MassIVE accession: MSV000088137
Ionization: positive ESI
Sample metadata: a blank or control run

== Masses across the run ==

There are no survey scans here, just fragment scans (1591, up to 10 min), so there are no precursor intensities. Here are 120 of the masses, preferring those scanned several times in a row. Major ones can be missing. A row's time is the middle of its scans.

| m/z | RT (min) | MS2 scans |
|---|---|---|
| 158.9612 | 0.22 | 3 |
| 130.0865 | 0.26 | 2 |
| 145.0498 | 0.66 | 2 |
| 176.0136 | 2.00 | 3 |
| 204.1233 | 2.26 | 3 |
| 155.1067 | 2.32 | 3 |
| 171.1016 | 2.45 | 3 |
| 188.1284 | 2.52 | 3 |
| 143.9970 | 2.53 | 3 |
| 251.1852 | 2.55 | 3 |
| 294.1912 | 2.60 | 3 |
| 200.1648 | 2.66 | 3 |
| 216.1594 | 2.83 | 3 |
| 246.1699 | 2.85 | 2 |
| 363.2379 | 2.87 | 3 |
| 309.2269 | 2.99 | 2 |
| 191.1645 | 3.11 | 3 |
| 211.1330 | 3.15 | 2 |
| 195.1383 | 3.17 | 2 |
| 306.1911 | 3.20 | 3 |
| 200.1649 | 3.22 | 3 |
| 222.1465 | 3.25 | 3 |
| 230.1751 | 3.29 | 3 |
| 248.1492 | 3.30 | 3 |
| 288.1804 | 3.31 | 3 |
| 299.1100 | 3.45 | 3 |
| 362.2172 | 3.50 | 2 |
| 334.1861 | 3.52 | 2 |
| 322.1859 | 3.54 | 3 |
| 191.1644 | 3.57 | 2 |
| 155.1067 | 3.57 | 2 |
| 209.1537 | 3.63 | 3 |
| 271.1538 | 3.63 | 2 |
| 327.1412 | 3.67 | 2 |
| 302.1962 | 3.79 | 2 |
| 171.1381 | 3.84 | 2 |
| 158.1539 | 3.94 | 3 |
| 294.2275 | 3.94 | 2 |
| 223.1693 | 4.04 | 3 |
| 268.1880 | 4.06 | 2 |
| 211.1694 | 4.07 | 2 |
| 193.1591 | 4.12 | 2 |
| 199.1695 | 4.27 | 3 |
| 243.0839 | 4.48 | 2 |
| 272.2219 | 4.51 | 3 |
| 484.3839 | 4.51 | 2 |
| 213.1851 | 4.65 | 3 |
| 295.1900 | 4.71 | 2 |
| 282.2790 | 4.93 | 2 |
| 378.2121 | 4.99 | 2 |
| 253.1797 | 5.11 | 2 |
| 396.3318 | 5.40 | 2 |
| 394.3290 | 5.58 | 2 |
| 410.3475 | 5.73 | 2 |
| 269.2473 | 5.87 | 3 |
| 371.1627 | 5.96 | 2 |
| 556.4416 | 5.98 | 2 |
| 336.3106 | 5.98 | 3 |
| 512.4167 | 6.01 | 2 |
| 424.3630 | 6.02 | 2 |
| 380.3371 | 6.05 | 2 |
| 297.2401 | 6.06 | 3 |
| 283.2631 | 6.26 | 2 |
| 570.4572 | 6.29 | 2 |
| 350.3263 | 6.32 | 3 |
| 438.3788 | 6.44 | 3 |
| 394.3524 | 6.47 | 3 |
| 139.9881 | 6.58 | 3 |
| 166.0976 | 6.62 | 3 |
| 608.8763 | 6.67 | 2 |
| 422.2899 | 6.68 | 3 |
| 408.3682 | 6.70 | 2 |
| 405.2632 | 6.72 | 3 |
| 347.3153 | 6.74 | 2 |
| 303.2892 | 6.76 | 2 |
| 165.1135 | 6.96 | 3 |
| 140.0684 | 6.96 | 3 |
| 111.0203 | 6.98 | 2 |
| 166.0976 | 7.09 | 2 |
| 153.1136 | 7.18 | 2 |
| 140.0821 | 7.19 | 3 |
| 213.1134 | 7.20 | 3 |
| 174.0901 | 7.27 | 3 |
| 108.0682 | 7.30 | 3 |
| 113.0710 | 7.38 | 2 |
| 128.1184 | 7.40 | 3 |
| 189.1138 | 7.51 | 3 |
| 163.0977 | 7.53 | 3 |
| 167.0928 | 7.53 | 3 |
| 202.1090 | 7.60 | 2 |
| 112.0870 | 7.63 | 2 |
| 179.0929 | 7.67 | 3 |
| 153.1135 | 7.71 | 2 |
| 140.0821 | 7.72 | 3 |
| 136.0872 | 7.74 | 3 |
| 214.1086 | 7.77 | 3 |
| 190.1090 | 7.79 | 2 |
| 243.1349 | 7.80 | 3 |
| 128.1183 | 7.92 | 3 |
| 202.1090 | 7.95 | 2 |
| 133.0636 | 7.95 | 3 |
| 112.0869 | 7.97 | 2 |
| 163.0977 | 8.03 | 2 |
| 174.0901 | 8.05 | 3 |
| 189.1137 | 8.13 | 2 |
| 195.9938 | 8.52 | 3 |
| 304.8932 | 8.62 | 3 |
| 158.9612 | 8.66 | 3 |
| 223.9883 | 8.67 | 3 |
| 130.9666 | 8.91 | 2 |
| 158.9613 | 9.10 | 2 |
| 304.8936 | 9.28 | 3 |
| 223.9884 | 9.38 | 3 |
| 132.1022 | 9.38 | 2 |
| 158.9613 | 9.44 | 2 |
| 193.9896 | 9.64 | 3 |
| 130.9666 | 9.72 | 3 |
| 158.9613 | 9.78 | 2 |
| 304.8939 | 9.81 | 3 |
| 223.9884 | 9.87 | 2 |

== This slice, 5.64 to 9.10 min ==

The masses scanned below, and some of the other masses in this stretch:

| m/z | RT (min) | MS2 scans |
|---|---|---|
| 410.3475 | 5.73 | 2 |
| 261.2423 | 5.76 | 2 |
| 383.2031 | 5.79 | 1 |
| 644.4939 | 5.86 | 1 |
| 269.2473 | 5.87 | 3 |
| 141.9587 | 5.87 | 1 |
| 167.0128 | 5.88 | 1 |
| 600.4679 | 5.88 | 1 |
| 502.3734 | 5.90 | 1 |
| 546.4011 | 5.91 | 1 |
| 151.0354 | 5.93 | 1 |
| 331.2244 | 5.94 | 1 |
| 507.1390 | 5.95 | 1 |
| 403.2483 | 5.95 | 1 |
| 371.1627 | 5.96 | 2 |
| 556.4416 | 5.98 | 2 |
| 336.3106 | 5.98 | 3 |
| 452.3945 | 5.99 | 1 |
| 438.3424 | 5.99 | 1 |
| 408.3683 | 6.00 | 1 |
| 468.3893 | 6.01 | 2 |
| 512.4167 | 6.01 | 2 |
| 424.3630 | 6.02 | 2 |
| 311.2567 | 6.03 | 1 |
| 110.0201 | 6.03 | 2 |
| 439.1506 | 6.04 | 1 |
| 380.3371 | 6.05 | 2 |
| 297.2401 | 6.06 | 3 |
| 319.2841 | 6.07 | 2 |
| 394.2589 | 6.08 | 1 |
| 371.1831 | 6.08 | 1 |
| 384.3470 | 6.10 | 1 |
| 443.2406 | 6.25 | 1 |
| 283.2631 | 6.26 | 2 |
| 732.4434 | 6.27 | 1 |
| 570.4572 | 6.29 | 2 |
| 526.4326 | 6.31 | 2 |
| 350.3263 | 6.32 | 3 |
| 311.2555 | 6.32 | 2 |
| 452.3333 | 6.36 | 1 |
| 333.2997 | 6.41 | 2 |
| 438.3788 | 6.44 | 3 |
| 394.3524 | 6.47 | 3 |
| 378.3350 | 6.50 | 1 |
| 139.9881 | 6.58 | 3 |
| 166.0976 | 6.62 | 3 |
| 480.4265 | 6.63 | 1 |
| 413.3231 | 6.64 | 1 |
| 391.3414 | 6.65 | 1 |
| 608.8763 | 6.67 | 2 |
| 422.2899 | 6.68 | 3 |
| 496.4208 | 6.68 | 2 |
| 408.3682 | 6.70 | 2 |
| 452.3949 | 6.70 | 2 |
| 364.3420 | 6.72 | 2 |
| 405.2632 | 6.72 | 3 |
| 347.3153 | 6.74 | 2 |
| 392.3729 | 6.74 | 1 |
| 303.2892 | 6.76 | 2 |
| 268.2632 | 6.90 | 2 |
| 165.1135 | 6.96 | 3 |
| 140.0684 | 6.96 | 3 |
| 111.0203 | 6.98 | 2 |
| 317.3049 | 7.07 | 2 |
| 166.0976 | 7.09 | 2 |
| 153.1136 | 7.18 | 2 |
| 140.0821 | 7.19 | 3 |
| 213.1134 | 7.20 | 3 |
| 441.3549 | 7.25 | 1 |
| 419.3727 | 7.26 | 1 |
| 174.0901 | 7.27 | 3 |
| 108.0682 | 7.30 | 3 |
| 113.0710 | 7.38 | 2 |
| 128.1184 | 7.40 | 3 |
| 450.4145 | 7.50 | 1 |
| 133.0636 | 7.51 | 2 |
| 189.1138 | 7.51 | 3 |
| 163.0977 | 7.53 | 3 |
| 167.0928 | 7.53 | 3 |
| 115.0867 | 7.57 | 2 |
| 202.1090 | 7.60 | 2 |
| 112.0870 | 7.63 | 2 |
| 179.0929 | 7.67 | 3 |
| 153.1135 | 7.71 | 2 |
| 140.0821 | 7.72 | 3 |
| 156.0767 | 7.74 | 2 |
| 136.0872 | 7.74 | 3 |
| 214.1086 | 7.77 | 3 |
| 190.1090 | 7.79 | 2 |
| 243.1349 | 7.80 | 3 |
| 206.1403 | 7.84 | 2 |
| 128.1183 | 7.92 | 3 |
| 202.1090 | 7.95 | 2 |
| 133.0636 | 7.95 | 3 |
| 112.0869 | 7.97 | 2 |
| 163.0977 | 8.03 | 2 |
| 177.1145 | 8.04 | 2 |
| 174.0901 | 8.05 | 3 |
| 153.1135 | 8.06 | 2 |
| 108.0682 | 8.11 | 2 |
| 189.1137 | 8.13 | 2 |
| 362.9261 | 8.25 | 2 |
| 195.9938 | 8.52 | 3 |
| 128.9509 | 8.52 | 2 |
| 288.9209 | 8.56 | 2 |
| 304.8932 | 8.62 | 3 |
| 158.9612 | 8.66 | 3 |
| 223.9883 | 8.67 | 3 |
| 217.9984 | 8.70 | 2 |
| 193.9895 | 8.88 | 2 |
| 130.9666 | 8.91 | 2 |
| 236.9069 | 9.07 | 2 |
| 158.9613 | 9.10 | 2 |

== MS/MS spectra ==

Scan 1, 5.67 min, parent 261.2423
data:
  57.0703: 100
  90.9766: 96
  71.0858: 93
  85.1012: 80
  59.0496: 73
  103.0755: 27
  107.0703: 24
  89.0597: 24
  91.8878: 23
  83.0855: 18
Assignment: Ion C15H33O3+, likely [M+H]+ of C15H32O3; structure open.
Fragment ions:
- 107.0703: C4H11O3+
- 103.0755: C5H11O2+
- 85.1012: C6H13+
- 83.0855: C6H11+
- 71.0858: C5H11+
- 59.0496: C3H7O+
- 57.0703: C4H9+

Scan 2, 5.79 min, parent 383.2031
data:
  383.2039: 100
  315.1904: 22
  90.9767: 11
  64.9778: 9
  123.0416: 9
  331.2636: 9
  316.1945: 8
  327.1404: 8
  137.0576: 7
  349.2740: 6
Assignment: Best ion formula, uncertain: C18H32NaO7+.

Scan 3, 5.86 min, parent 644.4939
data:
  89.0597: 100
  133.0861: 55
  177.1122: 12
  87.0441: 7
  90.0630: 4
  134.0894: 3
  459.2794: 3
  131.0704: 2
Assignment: Ion C32H70NO11+, likely [M+NH4]+ of C32H66O11; structure open.
Fragment ions:
- 177.1122: C8H17O4+
- 133.0861: C6H13O3+
- 89.0597: C4H9O2+
- 87.0441: C4H7O2+
Structure candidates for C32H66O11 [M+NH4]+, most likely first:
- 0.37 CCCCCCCCCCCCOCCOCCOCCOCCOCCOCCOCCOCCOCCOCCO
- 0.06 CC(C)CC(C)CC(CC(C)C)OCCOCCOCCOCCOCCOCCOCCOCCOCCOCCO
- 0.04 CCCCCCCCCCC(C)OCCOCCOCCOCCOCCOCCOCCOCCOCCOCCO (in silico)
- 0.53 none of these

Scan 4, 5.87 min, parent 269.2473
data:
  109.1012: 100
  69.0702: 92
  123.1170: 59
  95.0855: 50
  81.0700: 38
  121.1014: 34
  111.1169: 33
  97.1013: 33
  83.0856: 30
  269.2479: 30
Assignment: Ion C17H33O2+, likely [M+H]+ of C17H32O2; structure open.
Fragment ions:
- 269.2479: C17H33O2+ (precursor)
- 123.1170: C9H15+
- 121.1014: C9H13+
- 111.1169: C8H15+
- 109.1012: C8H13+
- 97.1013: C7H13+
- 95.0855: C7H11+
- 83.0856: C6H11+
- 81.0700: C6H9+
- 69.0702: C5H9+
Structure candidates for C17H32O2 [M+H]+, most likely first:
- 0.16 CC(O)CC1C(C)(O)CCC2C(C)(C)CCCC21C
- 0.84 none of these

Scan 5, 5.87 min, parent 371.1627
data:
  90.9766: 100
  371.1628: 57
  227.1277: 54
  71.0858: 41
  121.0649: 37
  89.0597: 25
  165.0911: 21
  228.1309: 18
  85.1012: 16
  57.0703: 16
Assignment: Best ion formula, uncertain: C25H23O3+. May be an in-source fragment.

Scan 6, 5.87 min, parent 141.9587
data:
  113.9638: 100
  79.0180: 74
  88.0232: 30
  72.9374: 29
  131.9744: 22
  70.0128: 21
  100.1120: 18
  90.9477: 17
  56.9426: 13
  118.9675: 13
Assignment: Likely inorganic or metal-containing ion.

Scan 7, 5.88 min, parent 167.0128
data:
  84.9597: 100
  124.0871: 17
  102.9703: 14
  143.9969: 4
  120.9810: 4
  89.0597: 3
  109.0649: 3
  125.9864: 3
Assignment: Reads as calcium adduct ion (CaC5H7N2O2+).

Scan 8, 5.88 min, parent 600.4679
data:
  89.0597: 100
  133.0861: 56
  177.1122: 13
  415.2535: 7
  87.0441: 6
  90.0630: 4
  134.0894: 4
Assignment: [M+NH4]+ of C30H62O10; probably Polidocanol, CCCCCCCCCCCCOCCOCCOCCOCCOCCOCCOCCOCCOCCO or a near isomer. Class: Organooxygen compounds.
Fragment ions:
- 415.2535: C18H39O10+
- 177.1122: C8H17O4+
- 133.0861: C6H13O3+
- 89.0597: C4H9O2+
- 87.0441: C4H7O2+

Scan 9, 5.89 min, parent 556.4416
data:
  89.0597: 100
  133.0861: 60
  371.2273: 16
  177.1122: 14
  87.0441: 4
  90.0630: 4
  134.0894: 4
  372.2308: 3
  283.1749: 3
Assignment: [M+NH4]+ of C28H58O9; probably Octaethylene glycol monododecyl ether, CCCCCCCCCCCCOCCOCCOCCOCCOCCOCCOCCOCCO or a near isomer. Class: Organooxygen compounds.
Fragment ions:
- 371.2273: C16H35O9+
- 177.1122: C8H17O4+
- 133.0861: C6H13O3+
- 89.0597: C4H9O2+
- 87.0441: C4H7O2+

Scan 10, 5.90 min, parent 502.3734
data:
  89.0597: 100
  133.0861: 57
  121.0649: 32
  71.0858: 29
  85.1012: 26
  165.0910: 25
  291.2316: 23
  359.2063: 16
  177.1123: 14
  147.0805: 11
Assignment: Ion C27H52NO7+, likely [M+NH4]+ of C27H48O7; structure open.
Fragment ions:
- 359.2063: C18H31O7+
- 165.0910: C10H13O2+
- 147.0805: C10H11O+
- 121.0649: C8H9O+
- 85.1012: C6H13+
- 71.0858: C5H11+
Structure candidates for C27H48O7 [M+NH4]+, most likely first:
- 0.21 CCCCCCC(C)(C)c1ccc(OCCOCCOCCOCCOCCOCCO)cc1
- 0.14 CCCCCCCCCc1ccc(OCCOCCOCCOCCOCCOCCO)cc1
- 0.65 none of these

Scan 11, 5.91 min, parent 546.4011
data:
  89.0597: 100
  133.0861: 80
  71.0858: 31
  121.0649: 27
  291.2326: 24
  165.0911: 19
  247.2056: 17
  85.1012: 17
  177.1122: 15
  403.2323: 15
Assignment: [M+NH4]+ of C29H52O8; a weak lead is CCCCCCCCCc1ccc(OCCOCCOCCOCCOCCOCCOCCO)cc1 or something close to it.
Fragment ions:
- 403.2323: C20H35O8+
- 291.2326: C19H31O2+
- 247.2056: C17H27O+
- 165.0911: C10H13O2+
- 121.0649: C8H9O+
- 85.1012: C6H13+
- 71.0858: C5H11+
Structure candidates for C29H52O8 [M+NH4]+, most likely first:
- 0.21 CCCCCCCCCc1ccc(OCCOCCOCCOCCOCCOCCOCCO)cc1
- 0.18 CCCCCCC(C)(C)c1ccc(OCCOCCOCCOCCOCCOCCOCCO)cc1
- 0.61 none of these

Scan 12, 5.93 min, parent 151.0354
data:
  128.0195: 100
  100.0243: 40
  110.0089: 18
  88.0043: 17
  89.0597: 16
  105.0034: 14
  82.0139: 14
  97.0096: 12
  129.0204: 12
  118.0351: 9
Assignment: Reads as magnesium adduct ion (MgC5H7N2O2+). This scan alone may not settle the call.

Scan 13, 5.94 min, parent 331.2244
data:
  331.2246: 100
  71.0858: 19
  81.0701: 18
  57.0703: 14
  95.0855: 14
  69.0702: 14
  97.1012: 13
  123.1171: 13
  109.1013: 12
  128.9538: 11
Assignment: Best ion formula, uncertain: C19H32NaO3+. Another ion of the same compound would help confirm this.
Fragment ions:
- 331.2246: C19H32NaO3+ (precursor)
- 123.1171: C9H15+
- 109.1013: C8H13+
- 97.1012: C7H13+
- 95.0855: C7H11+
- 81.0701: C6H9+
- 71.0858: C5H11+
- 69.0702: C5H9+
- 57.0703: C4H9+

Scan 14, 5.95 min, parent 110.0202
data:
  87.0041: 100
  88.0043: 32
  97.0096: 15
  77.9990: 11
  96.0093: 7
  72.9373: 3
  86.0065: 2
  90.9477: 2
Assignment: Likely inorganic or metal-containing ion.

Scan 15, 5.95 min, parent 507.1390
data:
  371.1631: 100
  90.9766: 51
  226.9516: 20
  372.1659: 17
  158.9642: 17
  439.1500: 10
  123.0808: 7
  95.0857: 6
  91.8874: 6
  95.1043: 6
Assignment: Small ions: 123.0808 C8H11O+, 95.0857 C7H11+.

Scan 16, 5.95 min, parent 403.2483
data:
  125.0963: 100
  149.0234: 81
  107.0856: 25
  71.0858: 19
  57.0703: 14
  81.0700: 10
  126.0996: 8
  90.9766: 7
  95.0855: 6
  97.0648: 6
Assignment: Ion C24H35O5+, likely [M+H]+ of C24H34O5; structure open.
Fragment ions:
- 149.0234: C8H5O3+
- 125.0963: C8H13O+
- 107.0856: C8H11+
- 97.0648: C6H9O+
- 95.0855: C7H11+
- 81.0700: C6H9+
- 71.0858: C5H11+
- 57.0703: C4H9+

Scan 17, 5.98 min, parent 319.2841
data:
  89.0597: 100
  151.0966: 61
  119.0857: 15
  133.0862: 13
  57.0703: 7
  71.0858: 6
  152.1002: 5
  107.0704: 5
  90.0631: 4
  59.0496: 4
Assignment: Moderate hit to Triethylene Glycol Monododecyl Ether, C(COCCOCCCCCCCCCCCC)OCCO; C18H38O4 as [M+H]+. The formula is firmer than the structure. Chain isomers are possible.
Fragment ions:
- 151.0966: C6H15O4+
- 107.0704: C4H11O3+
- 71.0858: C5H11+
- 57.0703: C4H9+

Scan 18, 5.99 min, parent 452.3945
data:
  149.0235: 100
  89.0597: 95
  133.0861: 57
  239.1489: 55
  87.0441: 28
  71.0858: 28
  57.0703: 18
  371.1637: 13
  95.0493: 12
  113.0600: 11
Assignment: Ion C24H54NO6+, likely [M+NH4]+ of C24H50O6; structure open.
Fragment ions:
- 239.1489: C10H23O6+
- 113.0600: C6H9O2+
- 95.0493: C6H7O+
- 87.0441: C4H7O2+
- 71.0858: C5H11+
- 57.0703: C4H9+
Structure candidates for C24H50O6 [M+NH4]+, most likely first:
- 0.34 CCCCCCCCCCCCCCOCCOCCOCCOCCOCCO
- 0.66 none of these

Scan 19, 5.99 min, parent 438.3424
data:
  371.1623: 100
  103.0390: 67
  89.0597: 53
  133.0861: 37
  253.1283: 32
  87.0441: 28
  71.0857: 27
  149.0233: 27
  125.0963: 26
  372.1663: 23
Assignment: Best ion formula, uncertain: C22H48NO7+.
Fragment ions:
- 253.1283: C10H21O7+
- 133.0861: C6H13O3+
- 125.0963: C8H13O+
- 103.0390: C4H7O3+
- 89.0597: C4H9O2+
- 87.0441: C4H7O2+
- 71.0857: C5H11+
Structure candidates for C22H44O7 [M+NH4]+, most likely first:
- 0.17 3,6,9,12,15-Pentaoxaheptacosanoicacid, CCCCCCCCCCCCOCCOCCOCCOCCOCC(=O)O
- 0.07 CCCCCCCCCCCCOC(=O)COCCOCCOCCOCCO (in silico)
- 0.76 none of these

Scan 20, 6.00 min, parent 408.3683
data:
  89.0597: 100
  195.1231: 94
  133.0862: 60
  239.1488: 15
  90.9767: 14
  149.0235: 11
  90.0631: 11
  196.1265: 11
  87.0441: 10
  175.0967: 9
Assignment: [M+NH4]+ of C22H46O5; a weak lead is 2-[2-[2-(2-tetradecoxyethoxy)ethoxy]ethoxy]ethanol, CCCCCCCCCCCCCCOCCOCCOCCOCCO or something close to it.
Fragment ions:
- 195.1231: C8H19O5+
- 175.0967: C8H15O4+
- 87.0441: C4H7O2+

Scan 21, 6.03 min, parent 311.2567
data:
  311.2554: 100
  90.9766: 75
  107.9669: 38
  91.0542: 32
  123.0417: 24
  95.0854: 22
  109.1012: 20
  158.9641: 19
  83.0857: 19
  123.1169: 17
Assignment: Small ions: 123.1169 C9H15+, 109.1012 C8H13+, 95.0854 C7H11+, 91.0542 C7H7+, 83.0857 C6H11+. Possible markers: 91.0542 (benzyl or tropylium).

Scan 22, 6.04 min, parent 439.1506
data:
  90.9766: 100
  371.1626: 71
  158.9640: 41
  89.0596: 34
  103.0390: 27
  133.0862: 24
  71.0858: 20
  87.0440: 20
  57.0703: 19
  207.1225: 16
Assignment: Small ions: 133.0862 C6H13O3+, 103.0390 C4H7O3+, 89.0596 C4H9O2+, 87.0440 C4H7O2+, 71.0858 C5H11+, 57.0703 C4H9+. Possible markers: 133.0862 (polyethylene glycol unit), 89.0596 (polyethylene glycol unit).

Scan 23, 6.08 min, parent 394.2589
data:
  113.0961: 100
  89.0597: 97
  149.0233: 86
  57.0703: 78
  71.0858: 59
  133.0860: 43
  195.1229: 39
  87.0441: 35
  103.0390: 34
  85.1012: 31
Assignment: Ion C22H36NO5+, likely [M+NH4]+ of C22H32O5; structure open.
Fragment ions:
- 195.1229: C8H19O5+
- 149.0233: C8H5O3+
- 113.0961: C7H13O+
- 103.0390: C4H7O3+
- 87.0441: C4H7O2+
- 85.1012: C6H13+
- 71.0858: C5H11+
- 57.0703: C4H9+

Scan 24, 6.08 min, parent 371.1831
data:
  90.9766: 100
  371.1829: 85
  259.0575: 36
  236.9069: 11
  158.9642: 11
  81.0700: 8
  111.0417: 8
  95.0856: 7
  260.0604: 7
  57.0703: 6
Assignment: Composition C20H28NaO5+; not identified further. Another ion of the same compound would help confirm this.

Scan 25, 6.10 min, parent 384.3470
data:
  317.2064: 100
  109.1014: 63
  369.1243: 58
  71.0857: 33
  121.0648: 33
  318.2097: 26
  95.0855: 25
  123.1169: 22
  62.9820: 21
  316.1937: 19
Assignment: Small ions: 123.1169 C9H15+, 121.0648 C8H9O+, 109.1014 C8H13+, 95.0855 C7H11+, 71.0857 C5H11+.

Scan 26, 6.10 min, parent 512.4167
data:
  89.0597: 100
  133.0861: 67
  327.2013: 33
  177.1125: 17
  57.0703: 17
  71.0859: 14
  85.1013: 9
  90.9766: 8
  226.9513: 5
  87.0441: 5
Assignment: Ion C26H58NO8+, likely [M+NH4]+ of C26H54O8; structure open.
Fragment ions:
- 327.2013: C14H31O8+
- 177.1125: C8H17O4+
- 133.0861: C6H13O3+
- 89.0597: C4H9O2+
- 87.0441: C4H7O2+
- 85.1013: C6H13+
- 71.0859: C5H11+
- 57.0703: C4H9+

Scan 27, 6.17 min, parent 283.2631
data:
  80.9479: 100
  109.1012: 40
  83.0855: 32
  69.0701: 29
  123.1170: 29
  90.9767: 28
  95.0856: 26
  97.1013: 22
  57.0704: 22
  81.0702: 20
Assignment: Composition C18H35O2+; not identified further.
Fragment ions:
- 123.1170: C9H15+
- 109.1012: C8H13+
- 97.1013: C7H13+
- 95.0856: C7H11+
- 83.0855: C6H11+
- 81.0702: C6H9+
- 69.0701: C5H9+
- 57.0704: C4H9+

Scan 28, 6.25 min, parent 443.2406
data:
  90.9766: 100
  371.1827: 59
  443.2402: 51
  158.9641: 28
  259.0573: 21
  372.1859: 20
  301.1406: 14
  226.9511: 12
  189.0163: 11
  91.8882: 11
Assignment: Best ion formula, uncertain: C24H36NaO6+. Much of the strong signal is not assigned to this ion.

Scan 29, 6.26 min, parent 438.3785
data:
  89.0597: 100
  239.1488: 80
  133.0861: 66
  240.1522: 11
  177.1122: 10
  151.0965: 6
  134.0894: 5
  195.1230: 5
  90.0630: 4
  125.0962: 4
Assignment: Ion C23H52NO6+, likely [M+NH4]+ of C23H48O6; structure open.
Fragment ions:
- 239.1488: C10H23O6+
- 195.1230: C8H19O5+
- 151.0965: C6H15O4+
- 125.0962: C8H13O+
Structure candidates for C23H48O6 [M+NH4]+, most likely first:
- 0.13 2-[2-[2-[2-(2-tridecoxyethoxy)ethoxy]ethoxy]ethoxy]ethanol, CCCCCCCCCCCCCOCCOCCOCCOCCOCCO
- 0.08 CCCCCCCCCCCC(C)OCCOCCOCCOCCOCCO (in silico)
- 0.03 CCCCCCCC(CCCCC)OCCOCCOCCOCCOCCO
- 0.76 none of these

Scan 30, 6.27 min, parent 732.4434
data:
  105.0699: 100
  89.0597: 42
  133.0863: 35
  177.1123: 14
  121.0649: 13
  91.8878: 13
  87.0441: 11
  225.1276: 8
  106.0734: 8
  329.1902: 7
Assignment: Small ions: 133.0863 C6H13O3+, 121.0649 C8H9O+, 105.0699 C8H9+, 89.0597 C4H9O2+, 87.0441 C4H7O2+. Possible markers: 133.0863 (polyethylene glycol unit), 89.0597 (polyethylene glycol unit). Tentative formulas, best first: C39H62N3O10+, score 0.13.

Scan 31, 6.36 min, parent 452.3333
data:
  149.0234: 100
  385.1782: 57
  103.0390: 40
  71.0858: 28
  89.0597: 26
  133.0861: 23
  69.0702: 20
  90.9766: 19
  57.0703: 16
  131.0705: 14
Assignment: Small ions: 133.0861 C6H13O3+, 131.0705 C6H11O3+, 103.0390 C4H7O3+, 89.0597 C4H9O2+, 71.0858 C5H11+, 69.0702 C5H9+, 57.0703 C4H9+. Possible markers: 133.0861 (polyethylene glycol unit), 89.0597 (polyethylene glycol unit).

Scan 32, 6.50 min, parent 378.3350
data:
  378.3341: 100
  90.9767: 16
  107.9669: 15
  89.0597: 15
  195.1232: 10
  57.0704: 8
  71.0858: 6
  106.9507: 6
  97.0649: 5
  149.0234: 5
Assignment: Ion C22H45NNaO2+, likely [M+Na]+ of C22H45NO2; structure open. Another ion of the same compound would help confirm this.
Fragment ions:
- 378.3341: C22H45NNaO2+ (precursor)
- 97.0649: C6H9O+
- 71.0858: C5H11+
- 57.0704: C4H9+

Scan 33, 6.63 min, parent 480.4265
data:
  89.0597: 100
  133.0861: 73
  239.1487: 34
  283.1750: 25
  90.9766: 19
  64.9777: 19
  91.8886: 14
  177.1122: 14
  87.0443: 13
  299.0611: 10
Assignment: Small ions: 133.0861 C6H13O3+, 89.0597 C4H9O2+, 87.0443 C4H7O2+. Possible markers: 133.0861 (polyethylene glycol unit), 89.0597 (polyethylene glycol unit).

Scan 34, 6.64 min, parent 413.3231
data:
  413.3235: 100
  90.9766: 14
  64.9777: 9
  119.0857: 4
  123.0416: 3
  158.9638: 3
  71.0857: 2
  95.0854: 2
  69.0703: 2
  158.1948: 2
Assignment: Composition C22H46NaO5+; not identified further. Another ion of the same compound would help confirm this.

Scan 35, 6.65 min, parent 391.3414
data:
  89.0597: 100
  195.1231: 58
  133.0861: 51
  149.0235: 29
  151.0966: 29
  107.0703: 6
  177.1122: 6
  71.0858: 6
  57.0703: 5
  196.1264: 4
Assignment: [M+H]+ of C22H46O5; probably 2-[2-[2-(2-tetradecoxyethoxy)ethoxy]ethoxy]ethanol, CCCCCCCCCCCCCCOCCOCCOCCOCCO or a near isomer.
Fragment ions:
- 195.1231: C8H19O5+
- 151.0966: C6H15O4+
- 107.0703: C4H11O3+
- 71.0858: C5H11+
- 57.0703: C4H9+

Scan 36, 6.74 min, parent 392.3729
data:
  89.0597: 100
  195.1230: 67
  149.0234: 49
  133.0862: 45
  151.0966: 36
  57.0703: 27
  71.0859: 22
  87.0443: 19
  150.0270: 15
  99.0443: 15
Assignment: [M+NH4]+ of C22H46O4; a weak lead is 2-[2-(2-hexadecoxyethoxy)ethoxy]ethanol, CCCCCCCCCCCCCCCCOCCOCCOCCO or something close to it.
Fragment ions:
- 151.0966: C6H15O4+
- 99.0443: C5H7O2+
- 87.0443: C4H7O2+
- 71.0859: C5H11+
- 57.0703: C4H9+

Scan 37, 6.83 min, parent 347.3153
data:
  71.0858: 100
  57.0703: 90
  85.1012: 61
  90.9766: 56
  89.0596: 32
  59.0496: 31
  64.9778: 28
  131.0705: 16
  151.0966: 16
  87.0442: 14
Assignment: [M+H]+ of C20H42O4; a weak lead is 2-[2-(2-tetradecoxyethoxy)ethoxy]ethanol, CCCCCCCCCCCCCCOCCOCCOCCO or something close to it.
Fragment ions:
- 151.0966: C6H15O4+
- 131.0705: C6H11O3+
- 87.0442: C4H7O2+
- 85.1012: C6H13+
- 71.0858: C5H11+
- 59.0496: C3H7O+
- 57.0703: C4H9+

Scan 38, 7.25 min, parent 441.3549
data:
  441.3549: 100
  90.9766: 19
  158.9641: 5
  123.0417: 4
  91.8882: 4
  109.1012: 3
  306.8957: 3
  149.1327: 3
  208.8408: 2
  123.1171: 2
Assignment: Composition C24H50NaO5+; not identified further. Another ion of the same compound would help confirm this.

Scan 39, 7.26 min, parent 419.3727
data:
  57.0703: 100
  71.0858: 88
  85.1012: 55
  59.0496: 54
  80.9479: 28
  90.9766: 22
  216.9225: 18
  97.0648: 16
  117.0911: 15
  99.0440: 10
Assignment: [M+H]+ of C24H50O5; a weak lead is CCCCCCCCCCCCOCC(C)OCC(C)OCC(C)OCC(C)O or something close to it. Class: Organooxygen compounds.
Fragment ions:
- 117.0911: C6H13O2+
- 99.0440: C5H7O2+
- 97.0648: C6H9O+
- 85.1012: C6H13+
- 71.0858: C5H11+
- 59.0496: C3H7O+
- 57.0703: C4H9+

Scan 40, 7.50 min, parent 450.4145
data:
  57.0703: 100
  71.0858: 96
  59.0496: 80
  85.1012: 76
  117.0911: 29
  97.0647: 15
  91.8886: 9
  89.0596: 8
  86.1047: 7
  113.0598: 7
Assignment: Ion C25H56NO5+, likely [M+NH4]+ of C25H52O5; structure open.
Fragment ions:
- 117.0911: C6H13O2+
- 113.0598: C6H9O2+
- 97.0647: C6H9O+
- 85.1012: C6H13+
- 71.0858: C5H11+
- 59.0496: C3H7O+
- 57.0703: C4H9+
Structure candidates for C25H52O5 [M+NH4]+, most likely first:
- 0.19 CCCCCCCCCCCCCOCC(C)OCC(C)OCC(C)OCC(C)O (in silico)
- 0.81 none of these

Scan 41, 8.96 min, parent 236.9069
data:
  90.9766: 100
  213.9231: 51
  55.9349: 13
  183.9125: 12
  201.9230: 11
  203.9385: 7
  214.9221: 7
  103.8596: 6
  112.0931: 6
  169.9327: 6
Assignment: Likely inorganic or metal-containing ion.

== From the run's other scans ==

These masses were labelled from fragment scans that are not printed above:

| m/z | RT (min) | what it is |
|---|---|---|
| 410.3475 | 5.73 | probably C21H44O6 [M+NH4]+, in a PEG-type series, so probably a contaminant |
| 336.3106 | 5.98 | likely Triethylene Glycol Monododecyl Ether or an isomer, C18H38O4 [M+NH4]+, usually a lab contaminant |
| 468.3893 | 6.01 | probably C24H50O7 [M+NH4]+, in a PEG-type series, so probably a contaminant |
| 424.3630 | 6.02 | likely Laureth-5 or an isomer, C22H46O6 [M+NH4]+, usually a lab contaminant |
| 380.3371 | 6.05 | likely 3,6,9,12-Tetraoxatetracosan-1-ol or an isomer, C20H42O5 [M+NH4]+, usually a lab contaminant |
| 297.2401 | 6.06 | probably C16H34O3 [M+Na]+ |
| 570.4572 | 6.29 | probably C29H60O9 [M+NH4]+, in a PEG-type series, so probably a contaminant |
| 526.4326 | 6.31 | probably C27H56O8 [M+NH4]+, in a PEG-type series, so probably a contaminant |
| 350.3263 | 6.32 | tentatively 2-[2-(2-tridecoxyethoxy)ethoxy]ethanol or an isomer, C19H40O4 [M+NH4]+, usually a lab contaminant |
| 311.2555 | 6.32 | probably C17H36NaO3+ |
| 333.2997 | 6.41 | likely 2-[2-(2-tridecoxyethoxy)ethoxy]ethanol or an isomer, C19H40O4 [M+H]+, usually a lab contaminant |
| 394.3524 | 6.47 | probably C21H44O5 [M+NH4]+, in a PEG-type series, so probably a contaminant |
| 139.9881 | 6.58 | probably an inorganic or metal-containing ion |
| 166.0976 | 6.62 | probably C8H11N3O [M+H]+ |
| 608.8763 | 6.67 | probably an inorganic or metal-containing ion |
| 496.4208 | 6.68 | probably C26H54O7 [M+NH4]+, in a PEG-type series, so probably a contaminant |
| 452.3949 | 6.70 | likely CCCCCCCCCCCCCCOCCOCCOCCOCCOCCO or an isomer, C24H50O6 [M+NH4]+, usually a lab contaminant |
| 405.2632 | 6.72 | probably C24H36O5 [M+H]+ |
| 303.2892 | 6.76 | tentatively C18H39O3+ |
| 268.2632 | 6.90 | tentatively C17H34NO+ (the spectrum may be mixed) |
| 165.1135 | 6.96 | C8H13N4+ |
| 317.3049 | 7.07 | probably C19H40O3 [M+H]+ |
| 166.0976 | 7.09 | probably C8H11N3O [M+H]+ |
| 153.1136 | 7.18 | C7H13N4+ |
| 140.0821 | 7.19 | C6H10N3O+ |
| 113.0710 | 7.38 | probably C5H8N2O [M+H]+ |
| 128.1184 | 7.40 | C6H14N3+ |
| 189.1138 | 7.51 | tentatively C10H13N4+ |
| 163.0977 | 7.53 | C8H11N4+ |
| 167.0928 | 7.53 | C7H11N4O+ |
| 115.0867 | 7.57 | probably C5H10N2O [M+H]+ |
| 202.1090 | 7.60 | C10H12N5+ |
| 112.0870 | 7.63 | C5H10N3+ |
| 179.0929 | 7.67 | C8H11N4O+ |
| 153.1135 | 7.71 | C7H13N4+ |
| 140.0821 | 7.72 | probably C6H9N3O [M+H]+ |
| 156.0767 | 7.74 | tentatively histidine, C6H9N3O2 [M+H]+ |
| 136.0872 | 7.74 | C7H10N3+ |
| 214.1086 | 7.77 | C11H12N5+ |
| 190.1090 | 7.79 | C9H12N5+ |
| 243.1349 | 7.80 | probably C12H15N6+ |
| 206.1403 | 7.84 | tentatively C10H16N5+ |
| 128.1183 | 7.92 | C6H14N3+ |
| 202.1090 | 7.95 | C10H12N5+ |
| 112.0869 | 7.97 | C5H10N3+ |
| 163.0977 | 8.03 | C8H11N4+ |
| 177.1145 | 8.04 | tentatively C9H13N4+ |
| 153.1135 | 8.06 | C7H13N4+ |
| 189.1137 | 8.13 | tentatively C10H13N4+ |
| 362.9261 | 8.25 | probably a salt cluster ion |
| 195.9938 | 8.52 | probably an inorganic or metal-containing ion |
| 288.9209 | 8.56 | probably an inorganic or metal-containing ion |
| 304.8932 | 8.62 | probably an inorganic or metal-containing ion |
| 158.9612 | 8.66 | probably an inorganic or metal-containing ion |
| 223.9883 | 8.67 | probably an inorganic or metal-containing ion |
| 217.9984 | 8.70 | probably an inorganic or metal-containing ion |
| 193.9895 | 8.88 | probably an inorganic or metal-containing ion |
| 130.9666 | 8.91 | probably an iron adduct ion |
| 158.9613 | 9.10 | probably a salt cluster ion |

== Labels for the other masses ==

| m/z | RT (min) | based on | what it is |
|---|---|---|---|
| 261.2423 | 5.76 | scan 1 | probably C15H32O3 [M+H]+ |
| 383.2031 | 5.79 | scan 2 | tentatively C18H32NaO7+ |
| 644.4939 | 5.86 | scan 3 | probably C32H66O11 [M+NH4]+, in a PEG-type series, so probably a contaminant |
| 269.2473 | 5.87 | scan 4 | probably C17H32O2 [M+H]+ |
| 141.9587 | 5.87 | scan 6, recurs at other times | probably an inorganic or metal-containing ion (perhaps background, or a peak's tail) |
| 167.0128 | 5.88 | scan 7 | probably a calcium adduct ion |
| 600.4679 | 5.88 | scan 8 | likely Polidocanol or an isomer, C30H62O10 [M+NH4]+, usually a lab contaminant |
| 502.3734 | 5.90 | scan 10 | probably C27H48O7 [M+NH4]+, in a PEG-type series, so probably a contaminant |
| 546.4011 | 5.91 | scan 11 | tentatively CCCCCCCCCc1ccc(OCCOCCOCCOCCOCCOCCOCCO)cc1 or an isomer, C29H52O8 [M+NH4]+, usually a lab contaminant |
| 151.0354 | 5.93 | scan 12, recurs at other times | probably a magnesium adduct ion (perhaps background, or a peak's tail) |
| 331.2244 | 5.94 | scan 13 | tentatively C19H32NaO3+ |
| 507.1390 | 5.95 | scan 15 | unlabelled |
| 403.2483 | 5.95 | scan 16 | probably C24H34O5 [M+H]+ |
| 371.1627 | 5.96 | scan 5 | tentatively C25H23O3+ |
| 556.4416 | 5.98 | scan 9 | likely Octaethylene glycol monododecyl ether or an isomer, C28H58O9 [M+NH4]+, usually a lab contaminant |
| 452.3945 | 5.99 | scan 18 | probably C24H50O6 [M+NH4]+ |
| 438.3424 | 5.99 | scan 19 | tentatively C22H48NO7+ |
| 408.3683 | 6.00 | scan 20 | tentatively 2-[2-[2-(2-tetradecoxyethoxy)ethoxy]ethoxy]ethanol or an isomer, C22H46O5 [M+NH4]+, usually a lab contaminant |
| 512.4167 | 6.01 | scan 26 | probably C26H54O8 [M+NH4]+, in a PEG-type series, so probably a contaminant |
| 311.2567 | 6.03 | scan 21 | unlabelled |
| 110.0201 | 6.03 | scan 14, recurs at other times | probably an inorganic or metal-containing ion (perhaps background, or a peak's tail) |
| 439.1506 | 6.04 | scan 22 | unlabelled |
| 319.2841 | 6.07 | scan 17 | tentatively Triethylene Glycol Monododecyl Ether or an isomer, C18H38O4 [M+H]+, usually a lab contaminant |
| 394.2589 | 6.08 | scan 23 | probably C22H32O5 [M+NH4]+ |
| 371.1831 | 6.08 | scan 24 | probably C20H28NaO5+ |
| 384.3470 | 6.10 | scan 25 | unlabelled |
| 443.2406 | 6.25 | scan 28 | tentatively C24H36NaO6+ (the spectrum may be mixed) |
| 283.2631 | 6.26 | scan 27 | C18H35O2+ |
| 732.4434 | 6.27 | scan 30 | unlabelled |
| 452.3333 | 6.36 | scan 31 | unlabelled |
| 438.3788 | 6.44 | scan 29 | probably C23H48O6 [M+NH4]+, in a PEG-type series, so probably a contaminant |
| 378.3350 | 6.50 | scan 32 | probably C22H45NO2 [M+Na]+ |
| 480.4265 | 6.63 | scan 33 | unlabelled |
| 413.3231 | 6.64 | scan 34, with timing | probably [M+Na]+ of the molecule that gives 391.3414 (C22H46O5), usually a lab contaminant |
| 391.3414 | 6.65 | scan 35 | likely 2-[2-[2-(2-tetradecoxyethoxy)ethoxy]ethoxy]ethanol or an isomer, C22H46O5 [M+H]+, usually a lab contaminant |
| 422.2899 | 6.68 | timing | probably [M+NH4]+ of the molecule that gives 405.2632 (C24H36O5) |
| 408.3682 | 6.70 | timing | probably [M+NH4]+ of the molecule that gives 391.3414 (C22H46O5), usually a lab contaminant |
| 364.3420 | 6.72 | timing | probably [M+NH4]+ of the molecule that gives 347.3153 (tentatively 2-[2-(2-tetradecoxyethoxy)ethoxy]ethanol or an isomer), usually a lab contaminant |
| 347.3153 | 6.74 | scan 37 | tentatively 2-[2-(2-tetradecoxyethoxy)ethoxy]ethanol or an isomer, C20H42O4 [M+H]+, usually a lab contaminant |
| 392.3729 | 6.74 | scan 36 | tentatively 2-[2-(2-hexadecoxyethoxy)ethoxy]ethanol or an isomer, C22H46O4 [M+NH4]+, usually a lab contaminant |
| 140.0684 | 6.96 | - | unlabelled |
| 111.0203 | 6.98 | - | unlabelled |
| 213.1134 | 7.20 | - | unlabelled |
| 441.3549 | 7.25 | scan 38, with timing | probably [M+Na]+ of the molecule that gives 419.3727 (tentatively CCCCCCCCCCCCOCC(C)OCC(C)OCC(C)OCC(C)O or an isomer), usually a lab contaminant |
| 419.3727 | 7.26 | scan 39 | tentatively CCCCCCCCCCCCOCC(C)OCC(C)OCC(C)OCC(C)O or an isomer, C24H50O5 [M+H]+, usually a lab contaminant |
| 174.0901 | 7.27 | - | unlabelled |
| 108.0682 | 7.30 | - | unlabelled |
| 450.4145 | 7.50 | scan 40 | probably C25H52O5 [M+NH4]+ |
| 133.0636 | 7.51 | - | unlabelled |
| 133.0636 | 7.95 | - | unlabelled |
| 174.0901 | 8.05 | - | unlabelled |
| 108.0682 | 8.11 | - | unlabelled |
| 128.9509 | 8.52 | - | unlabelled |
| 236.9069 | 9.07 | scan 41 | probably an inorganic or metal-containing ion |

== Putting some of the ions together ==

- At 6.65 min, 3 masses probably come from one molecule, likely 2-[2-[2-(2-tetradecoxyethoxy)ethoxy]ethoxy]ethanol or an isomer (C22H46O5), usually a lab contaminant: 391.3414 [M+H]+, 413.3231 [M+Na]+ and 408.3682 [M+NH4]+.
- At 6.72 min, 2 masses probably come from one molecule, C24H36O5: 405.2632 [M+H]+ and 422.2899 [M+NH4]+.
- At 6.74 min, 2 masses probably come from one molecule, tentatively 2-[2-(2-tetradecoxyethoxy)ethoxy]ethanol or an isomer (C20H42O4), usually a lab contaminant: 347.3153 [M+H]+ and 364.3420 [M+NH4]+.
- At 7.26 min, 2 masses probably come from one molecule, tentatively CCCCCCCCCCCCOCC(C)OCC(C)OCC(C)OCC(C)O or an isomer (C24H50O5), usually a lab contaminant: 419.3727 [M+H]+ and 441.3549 [M+Na]+.